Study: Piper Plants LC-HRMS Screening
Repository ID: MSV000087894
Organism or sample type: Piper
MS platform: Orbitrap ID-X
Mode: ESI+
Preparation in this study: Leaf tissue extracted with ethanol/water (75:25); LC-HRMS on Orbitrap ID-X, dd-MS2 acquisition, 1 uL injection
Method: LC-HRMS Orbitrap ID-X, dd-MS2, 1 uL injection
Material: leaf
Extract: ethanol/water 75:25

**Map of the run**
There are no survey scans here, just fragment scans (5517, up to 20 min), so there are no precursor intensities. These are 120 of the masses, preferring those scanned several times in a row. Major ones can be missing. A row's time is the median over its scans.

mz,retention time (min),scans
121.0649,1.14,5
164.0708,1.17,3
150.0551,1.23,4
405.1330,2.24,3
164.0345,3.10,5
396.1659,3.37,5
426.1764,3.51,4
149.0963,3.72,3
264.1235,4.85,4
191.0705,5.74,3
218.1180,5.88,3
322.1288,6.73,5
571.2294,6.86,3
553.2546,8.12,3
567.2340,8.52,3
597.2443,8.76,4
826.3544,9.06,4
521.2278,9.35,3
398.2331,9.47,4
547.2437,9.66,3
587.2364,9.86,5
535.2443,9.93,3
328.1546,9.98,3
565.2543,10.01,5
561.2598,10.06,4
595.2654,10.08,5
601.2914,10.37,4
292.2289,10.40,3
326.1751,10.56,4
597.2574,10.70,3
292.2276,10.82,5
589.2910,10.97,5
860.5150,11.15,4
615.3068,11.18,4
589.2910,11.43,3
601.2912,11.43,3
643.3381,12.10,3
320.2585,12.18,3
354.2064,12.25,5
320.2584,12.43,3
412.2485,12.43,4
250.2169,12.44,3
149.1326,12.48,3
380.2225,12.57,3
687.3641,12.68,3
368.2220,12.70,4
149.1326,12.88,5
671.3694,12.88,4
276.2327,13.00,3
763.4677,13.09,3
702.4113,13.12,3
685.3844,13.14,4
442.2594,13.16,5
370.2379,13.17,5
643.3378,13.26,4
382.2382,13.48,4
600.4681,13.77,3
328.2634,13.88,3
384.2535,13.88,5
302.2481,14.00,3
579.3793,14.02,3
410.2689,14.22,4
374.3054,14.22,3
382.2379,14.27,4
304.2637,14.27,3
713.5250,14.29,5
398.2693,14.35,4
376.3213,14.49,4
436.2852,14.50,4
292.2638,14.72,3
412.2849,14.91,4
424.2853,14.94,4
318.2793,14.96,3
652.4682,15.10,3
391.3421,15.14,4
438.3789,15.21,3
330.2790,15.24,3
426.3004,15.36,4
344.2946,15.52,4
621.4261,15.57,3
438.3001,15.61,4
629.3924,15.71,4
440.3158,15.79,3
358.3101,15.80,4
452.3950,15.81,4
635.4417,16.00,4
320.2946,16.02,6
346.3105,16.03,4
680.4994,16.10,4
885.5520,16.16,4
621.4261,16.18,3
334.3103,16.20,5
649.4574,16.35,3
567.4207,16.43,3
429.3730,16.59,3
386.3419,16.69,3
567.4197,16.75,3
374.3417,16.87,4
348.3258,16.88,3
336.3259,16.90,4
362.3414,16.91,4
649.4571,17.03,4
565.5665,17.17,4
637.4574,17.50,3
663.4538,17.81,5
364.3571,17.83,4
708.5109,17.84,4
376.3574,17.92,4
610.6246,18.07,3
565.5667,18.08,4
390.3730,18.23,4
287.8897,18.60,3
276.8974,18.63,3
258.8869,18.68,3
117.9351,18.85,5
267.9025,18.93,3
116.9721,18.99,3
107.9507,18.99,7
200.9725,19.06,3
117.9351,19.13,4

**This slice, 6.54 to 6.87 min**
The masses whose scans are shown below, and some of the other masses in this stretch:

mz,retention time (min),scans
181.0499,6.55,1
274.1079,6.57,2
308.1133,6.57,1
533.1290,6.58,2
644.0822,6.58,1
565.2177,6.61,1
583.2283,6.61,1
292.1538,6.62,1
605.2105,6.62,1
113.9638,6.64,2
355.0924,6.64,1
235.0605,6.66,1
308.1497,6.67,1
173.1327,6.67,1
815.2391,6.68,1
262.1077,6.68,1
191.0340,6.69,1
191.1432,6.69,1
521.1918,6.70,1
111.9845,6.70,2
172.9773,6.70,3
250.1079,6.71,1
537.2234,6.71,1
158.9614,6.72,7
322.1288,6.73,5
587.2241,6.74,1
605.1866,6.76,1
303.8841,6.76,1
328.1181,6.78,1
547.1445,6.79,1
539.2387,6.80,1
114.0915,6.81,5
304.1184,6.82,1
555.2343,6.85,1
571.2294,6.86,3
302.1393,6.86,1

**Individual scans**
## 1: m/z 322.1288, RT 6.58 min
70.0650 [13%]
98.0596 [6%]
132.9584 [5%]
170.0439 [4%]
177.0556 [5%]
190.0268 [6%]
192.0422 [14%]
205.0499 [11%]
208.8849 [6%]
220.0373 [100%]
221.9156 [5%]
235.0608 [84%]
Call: Composition C16H20NO6+; not identified further.
Peaks:
235.0608 C12H11O5+
220.0373 C11H8O5+•
205.0499 C11H9O4+
192.0422 C10H8O4+•
170.0439 C7H8NO4+
98.0596 C5H8NO+
70.0650 C4H8N+

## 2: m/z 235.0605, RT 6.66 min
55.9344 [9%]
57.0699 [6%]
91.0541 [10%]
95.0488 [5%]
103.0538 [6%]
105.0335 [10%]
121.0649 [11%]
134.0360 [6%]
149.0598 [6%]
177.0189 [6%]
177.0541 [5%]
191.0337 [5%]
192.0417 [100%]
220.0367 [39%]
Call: C12H11O5+; most likely C12H10O5 as [M+H]+. No structure assigned.
Peaks:
220.0367 C11H8O5+•
192.0417 C10H8O4+•
191.0337 C10H7O4+
177.0541 C10H9O3+
177.0189 C9H5O4+
149.0598 C9H9O2+
121.0649 C8H9O+
105.0335 C7H5O+
103.0538 C8H7+
95.0488 C6H7O+
91.0541 C7H7+

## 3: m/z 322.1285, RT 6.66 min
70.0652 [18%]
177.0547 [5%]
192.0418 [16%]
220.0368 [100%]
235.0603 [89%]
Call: Composition C16H20NO6+; not identified further.
Peaks:
235.0603 C12H11O5+
220.0368 C11H8O5+•
192.0418 C10H8O4+•
177.0547 C10H9O3+
70.0652 C4H8N+

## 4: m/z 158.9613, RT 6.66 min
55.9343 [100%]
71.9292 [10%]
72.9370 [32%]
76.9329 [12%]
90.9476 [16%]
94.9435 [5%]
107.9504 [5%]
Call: Likely salt cluster ion.

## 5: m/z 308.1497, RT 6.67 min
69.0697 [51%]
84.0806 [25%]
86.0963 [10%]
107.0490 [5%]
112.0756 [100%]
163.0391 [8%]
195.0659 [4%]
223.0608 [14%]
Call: Composition C16H22NO5+; not identified further.
Peaks:
223.0608 C11H11O5+
195.0659 C10H11O4+
163.0391 C9H7O3+
112.0756 C6H10NO+
107.0490 C7H7O+
86.0963 C5H12N+
84.0806 C5H10N+
69.0697 C5H9+

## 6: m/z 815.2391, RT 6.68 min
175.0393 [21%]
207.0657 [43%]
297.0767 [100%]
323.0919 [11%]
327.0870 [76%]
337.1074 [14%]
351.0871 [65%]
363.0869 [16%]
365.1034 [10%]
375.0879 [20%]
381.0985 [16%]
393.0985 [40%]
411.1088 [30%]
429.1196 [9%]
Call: Composition C39H43O19+; not identified further. Class: Flavonoids.
Peaks:
411.1088 C22H19O8+
363.0869 C21H15O6+
351.0871 C20H15O6+
337.1074 C20H17O5+
327.0870 C18H15O6+
323.0919 C19H15O5+
297.0767 C17H13O5+
207.0657 C11H11O4+
175.0393 C10H7O3+

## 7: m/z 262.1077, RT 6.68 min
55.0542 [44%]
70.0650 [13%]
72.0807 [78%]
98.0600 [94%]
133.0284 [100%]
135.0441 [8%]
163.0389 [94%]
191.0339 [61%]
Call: Composition C14H16NO4+; not identified further. Class: Benzodioxoles.
Peaks:
191.0339 C10H7O4+
163.0389 C9H7O3+
135.0441 C8H7O2+
133.0284 C8H5O2+
98.0600 C5H8NO+
72.0807 C4H10N+
70.0650 C4H8N+
55.0542 C4H7+

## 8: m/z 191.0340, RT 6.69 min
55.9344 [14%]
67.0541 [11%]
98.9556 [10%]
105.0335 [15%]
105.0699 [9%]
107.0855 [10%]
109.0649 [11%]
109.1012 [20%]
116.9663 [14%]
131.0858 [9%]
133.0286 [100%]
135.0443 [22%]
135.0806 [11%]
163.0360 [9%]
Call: C10H7O4+; most likely C10H6O4 as [M+H]+. No structure assigned.
Ranked candidates for C10H6O4 [M+H]+:
[1,3]dioxolo[4,5-c]chromen-4-one, O=c1oc2ccccc2c2c1OCO2: 0.06
Ayapin, O=c1ccc2cc3c(cc2o1)OCO3: 0.04
none of these: 0.90
Peaks:
135.0443 C8H7O2+
133.0286 C8H5O2+
105.0335 C7H5O+

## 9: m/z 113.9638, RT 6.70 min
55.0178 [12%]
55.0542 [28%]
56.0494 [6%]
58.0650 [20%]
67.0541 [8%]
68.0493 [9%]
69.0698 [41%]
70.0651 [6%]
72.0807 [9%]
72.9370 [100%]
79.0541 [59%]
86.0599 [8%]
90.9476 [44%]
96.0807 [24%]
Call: Probably not a sample metabolite as such: iron adduct ion, FeC2H4NO+. A better scan would help confirm this.

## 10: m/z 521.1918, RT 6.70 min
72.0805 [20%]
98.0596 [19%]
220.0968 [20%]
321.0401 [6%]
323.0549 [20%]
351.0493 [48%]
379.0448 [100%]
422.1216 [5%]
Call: C26H30N2NaO8+; most likely C13H15NO4 as [2M+Na]+. No structure assigned. Another ion of the same compound would help confirm this.
Peaks:
351.0493 C19H11O7+
323.0549 C18H11O6+
220.0968 C12H14NO3+
98.0596 C5H8NO+
72.0805 C4H10N+

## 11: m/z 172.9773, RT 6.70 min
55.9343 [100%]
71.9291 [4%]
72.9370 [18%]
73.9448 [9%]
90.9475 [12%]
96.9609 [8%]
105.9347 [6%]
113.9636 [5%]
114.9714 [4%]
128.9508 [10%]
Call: Likely inorganic or metal-containing ion.

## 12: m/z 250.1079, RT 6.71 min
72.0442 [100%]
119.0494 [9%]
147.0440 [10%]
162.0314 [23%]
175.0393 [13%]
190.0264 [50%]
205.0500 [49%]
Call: C13H16NO4+; most likely C13H15NO4 as [M+H]+. No structure assigned. Class: Cinnamic acids and derivatives.
Ranked candidates for C13H15NO4 [M+H]+:
COc1cc2c(cc1C=CC(=O)N(C)C)OCO2 (in silico): 0.17
none of these: 0.83
Peaks:
205.0500 C11H9O4+
190.0264 C10H6O4+•
175.0393 C10H7O3+
162.0314 C9H6O3+•
147.0440 C9H7O2+
119.0494 C8H7O+
72.0442 C3H6NO+

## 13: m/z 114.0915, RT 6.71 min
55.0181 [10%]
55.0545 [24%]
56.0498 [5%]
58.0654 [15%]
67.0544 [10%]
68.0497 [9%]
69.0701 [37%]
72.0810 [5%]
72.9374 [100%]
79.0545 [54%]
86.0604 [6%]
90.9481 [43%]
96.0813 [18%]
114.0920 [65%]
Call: C6H12NO+; most likely C6H11NO as [M+H]+. No structure assigned.
Ranked candidates:
Caprolactam, OC1=NCCCCC1 as [M+H]+: 0.12
Aminocaproic acid, NCCCCCC(=O)O as [M+H-H2O]+: 0.04
Leucine, CC(C)CC(N)C(=O)O as [M+H-H2O]+: 0.04
3-iminohexan-2-one, CCCC(=N)C(C)=O as [M+H]+: 0.03
none of these: 0.77
Peaks:
114.0920 C6H12NO+ precursor
96.0813 C6H10N+
86.0604 C4H8NO+
79.0545 C6H7+
72.0810 C4H10N+
69.0701 C5H9+
68.0497 C4H6N+
67.0544 C5H7+
58.0654 C3H8N+
56.0498 C3H6N+
55.0545 C4H7+
55.0181 C3H3O+

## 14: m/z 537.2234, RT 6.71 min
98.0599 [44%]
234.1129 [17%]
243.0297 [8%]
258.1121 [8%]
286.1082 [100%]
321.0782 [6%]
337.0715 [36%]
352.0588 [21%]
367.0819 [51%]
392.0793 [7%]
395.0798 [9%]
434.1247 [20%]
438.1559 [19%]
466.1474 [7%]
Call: Tentative composition C29H33N2O8+.
Peaks:
438.1559 C24H24NO7+
434.1247 C24H20NO7+
367.0819 C20H15O7+
352.0588 C19H12O7+•
337.0715 C19H13O6+
286.1082 C16H16NO4+
258.1121 C15H16NO3+
234.1129 C13H16NO3+
98.0599 C5H8NO+

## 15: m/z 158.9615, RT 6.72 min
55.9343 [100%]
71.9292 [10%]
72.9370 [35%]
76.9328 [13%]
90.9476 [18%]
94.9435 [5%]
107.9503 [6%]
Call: Likely salt cluster ion.

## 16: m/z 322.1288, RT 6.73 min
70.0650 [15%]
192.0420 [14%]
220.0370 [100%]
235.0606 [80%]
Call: Composition C16H20NO6+; not identified further.
Peaks:
235.0606 C12H11O5+
220.0370 C11H8O5+•
192.0420 C10H8O4+•
70.0650 C4H8N+

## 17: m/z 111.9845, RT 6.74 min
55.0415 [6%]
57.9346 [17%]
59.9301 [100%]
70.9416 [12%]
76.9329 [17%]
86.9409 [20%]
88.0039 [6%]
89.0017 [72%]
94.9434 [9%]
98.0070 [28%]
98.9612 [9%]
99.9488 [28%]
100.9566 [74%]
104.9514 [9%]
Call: Likely inorganic or metal-containing ion.

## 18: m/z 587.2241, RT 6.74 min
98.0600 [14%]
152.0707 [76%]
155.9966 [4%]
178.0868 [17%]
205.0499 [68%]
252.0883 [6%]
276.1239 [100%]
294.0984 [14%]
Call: Fragments with one fitting formula: 152.0707 C8H10NO2+, 98.0600 C5H8NO+. No formula scored well. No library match.

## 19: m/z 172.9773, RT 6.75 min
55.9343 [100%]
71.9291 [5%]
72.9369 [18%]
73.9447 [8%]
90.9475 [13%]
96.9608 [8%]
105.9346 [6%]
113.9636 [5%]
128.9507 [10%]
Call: Likely inorganic or metal-containing ion.

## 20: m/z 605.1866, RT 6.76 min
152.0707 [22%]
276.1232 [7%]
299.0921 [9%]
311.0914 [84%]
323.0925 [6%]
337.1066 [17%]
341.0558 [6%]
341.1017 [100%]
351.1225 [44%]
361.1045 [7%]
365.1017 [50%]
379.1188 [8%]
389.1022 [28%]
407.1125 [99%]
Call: C29H33O14+; most likely C29H32O14 as [M+H]+. No structure assigned. Class: Flavonoids.
Peaks:
407.1125 C23H19O7+
379.1188 C22H19O6+
365.1017 C21H17O6+
351.1225 C21H19O5+
341.1017 C19H17O6+
337.1066 C20H17O5+
323.0925 C19H15O5+
311.0914 C18H15O5+
299.0921 C17H15O5+

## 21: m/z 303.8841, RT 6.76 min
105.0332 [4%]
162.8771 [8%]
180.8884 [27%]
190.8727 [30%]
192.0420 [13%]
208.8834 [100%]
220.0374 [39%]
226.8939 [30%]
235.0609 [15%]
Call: Likely inorganic or metal-containing ion.

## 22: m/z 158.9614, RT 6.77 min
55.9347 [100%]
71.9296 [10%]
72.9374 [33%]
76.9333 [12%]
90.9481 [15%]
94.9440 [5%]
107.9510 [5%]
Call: Likely salt cluster ion.

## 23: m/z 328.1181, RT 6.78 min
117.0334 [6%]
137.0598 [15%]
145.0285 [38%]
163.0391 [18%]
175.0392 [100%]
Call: Composition C18H18NO5+; not identified further. Class: Cinnamic acids and derivatives.
Peaks:
175.0392 C10H7O3+
163.0391 C9H7O3+
145.0285 C9H5O2+
137.0598 C8H9O2+
117.0334 C8H5O+

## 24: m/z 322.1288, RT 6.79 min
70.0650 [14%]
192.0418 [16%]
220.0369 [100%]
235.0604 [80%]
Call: Composition C16H20NO6+; not identified further.
Peaks:
235.0604 C12H11O5+
220.0369 C11H8O5+•
192.0418 C10H8O4+•
70.0650 C4H8N+

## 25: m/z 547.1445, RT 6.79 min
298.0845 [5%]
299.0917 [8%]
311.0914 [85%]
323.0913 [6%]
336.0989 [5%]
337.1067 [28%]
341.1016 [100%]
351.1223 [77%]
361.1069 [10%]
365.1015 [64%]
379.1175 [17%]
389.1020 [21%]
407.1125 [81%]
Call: C26H27O13+; most likely C26H26O13 as [M+H]+. No structure assigned.
Ranked candidates for C26H26O13 [M+H]+:
COc1ccc(-c2cc(=O)c3c(O)c(C4OC(COC(=O)CC(=O)O)C(O)C(O)C4O)c(OC)cc3o2)cc1 (in silico): 0.19
none of these: 0.81
Peaks:
407.1125 C23H19O7+
389.1020 C23H17O6+
379.1175 C22H19O6+
365.1015 C21H17O6+
361.1069 C22H17O5+
351.1223 C21H19O5+
341.1016 C19H17O6+
337.1067 C20H17O5+
323.0913 C19H15O5+
311.0914 C18H15O5+
299.0917 C17H15O5+

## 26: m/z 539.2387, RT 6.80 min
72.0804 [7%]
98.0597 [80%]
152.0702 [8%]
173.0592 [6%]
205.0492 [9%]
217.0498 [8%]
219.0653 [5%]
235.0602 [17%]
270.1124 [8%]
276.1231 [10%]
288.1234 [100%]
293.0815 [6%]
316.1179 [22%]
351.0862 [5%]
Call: C29H35N2O8+; most likely C29H34N2O8 as [M+H]+. No structure assigned.
Peaks:
351.0862 C20H15O6+
316.1179 C17H18NO5+
293.0815 C18H13O4+
288.1234 C16H18NO4+
276.1231 C15H18NO4+
270.1124 C16H16NO3+
235.0602 C12H11O5+
219.0653 C12H11O4+
217.0498 C12H9O4+
205.0492 C11H9O4+
173.0592 C11H9O2+
152.0702 C8H10NO2+
98.0597 C5H8NO+
72.0804 C4H10N+

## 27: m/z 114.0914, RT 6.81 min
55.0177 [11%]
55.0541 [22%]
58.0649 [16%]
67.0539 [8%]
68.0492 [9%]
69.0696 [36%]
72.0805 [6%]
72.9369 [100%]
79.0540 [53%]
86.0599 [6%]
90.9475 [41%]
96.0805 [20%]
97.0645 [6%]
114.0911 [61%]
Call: C6H12NO+; most likely C6H11NO as [M+H]+. No structure assigned.
Ranked candidates:
Caprolactam, OC1=NCCCCC1 as [M+H]+: 0.12
Aminocaproic acid, NCCCCCC(=O)O as [M+H-H2O]+: 0.04
Leucine, CC(C)CC(N)C(=O)O as [M+H-H2O]+: 0.04
3-iminohexan-2-one, CCCC(=N)C(C)=O as [M+H]+: 0.03
none of these: 0.77
Peaks:
114.0911 C6H12NO+ precursor
97.0645 C6H9O+
96.0805 C6H10N+
86.0599 C4H8NO+
79.0540 C6H7+
72.0805 C4H10N+
69.0696 C5H9+
68.0492 C4H6N+
67.0539 C5H7+
58.0649 C3H8N+
55.0541 C4H7+
55.0177 C3H3O+

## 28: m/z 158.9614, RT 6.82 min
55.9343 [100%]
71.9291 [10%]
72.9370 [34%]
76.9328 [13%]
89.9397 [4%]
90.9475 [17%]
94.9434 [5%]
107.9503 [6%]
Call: Likely salt cluster ion.

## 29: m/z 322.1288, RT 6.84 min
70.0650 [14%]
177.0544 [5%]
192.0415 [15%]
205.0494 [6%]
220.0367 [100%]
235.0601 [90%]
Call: Composition C16H20NO6+; not identified further.
Peaks:
235.0601 C12H11O5+
220.0367 C11H8O5+•
205.0494 C11H9O4+
192.0415 C10H8O4+•
177.0544 C10H9O3+
70.0650 C4H8N+

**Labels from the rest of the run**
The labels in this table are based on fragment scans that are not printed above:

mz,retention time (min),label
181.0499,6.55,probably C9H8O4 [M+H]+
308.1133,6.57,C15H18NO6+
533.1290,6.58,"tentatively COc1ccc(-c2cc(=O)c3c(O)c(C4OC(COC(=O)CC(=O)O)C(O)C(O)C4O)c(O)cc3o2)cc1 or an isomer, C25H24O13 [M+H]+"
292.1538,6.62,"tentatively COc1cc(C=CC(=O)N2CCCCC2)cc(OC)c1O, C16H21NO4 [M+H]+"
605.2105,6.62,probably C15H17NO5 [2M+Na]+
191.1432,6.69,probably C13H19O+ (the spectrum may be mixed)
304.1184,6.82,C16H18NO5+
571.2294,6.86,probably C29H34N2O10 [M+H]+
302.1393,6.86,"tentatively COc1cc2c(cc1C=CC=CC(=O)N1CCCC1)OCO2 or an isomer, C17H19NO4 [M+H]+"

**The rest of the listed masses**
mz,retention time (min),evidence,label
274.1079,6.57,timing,probably [M+H-H2O]+ of the molecule that gives 605.2105 (C15H17NO5)
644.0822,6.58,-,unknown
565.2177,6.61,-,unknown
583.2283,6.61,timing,probably [2M+H]+ of the molecule that gives 605.2105 (C15H17NO5)
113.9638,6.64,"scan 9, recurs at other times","probably an iron adduct ion (perhaps background, or a peak's tail)"
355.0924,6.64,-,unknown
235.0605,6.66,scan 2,probably C12H10O5 [M+H]+
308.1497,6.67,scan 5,C16H22NO5+
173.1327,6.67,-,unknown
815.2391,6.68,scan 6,C39H43O19+
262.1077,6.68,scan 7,C14H16NO4+
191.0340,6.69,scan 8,probably C10H6O4 [M+H]+
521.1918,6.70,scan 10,probably C13H15NO4 [2M+Na]+
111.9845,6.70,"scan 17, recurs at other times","probably an inorganic or metal-containing ion (perhaps background, or a peak's tail)"
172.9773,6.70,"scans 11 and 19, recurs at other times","probably an inorganic or metal-containing ion (perhaps background, or a peak's tail)"
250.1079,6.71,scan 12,probably C13H15NO4 [M+H]+
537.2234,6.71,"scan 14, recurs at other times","tentatively C29H33N2O8+ (perhaps background, or a peak's tail)"
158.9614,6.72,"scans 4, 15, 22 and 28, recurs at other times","probably a salt cluster ion (perhaps background, or a peak's tail)"
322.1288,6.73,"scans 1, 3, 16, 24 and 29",C16H20NO6+
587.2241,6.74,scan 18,unknown
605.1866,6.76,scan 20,probably C29H32O14 [M+H]+
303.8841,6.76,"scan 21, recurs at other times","probably an inorganic or metal-containing ion (perhaps background, or a peak's tail)"
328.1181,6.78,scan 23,C18H18NO5+
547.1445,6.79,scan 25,probably C26H26O13 [M+H]+
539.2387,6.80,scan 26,probably C29H34N2O8 [M+H]+
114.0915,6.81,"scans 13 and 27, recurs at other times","probably C6H11NO [M+H]+ (perhaps background, or a peak's tail)"
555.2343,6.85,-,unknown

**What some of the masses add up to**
- At 6.62 min, 3 masses probably come from one molecule, C15H17NO5: 605.2105 [2M+Na]+, 274.1079 [M+H-H2O]+ and 583.2283 [2M+H]+.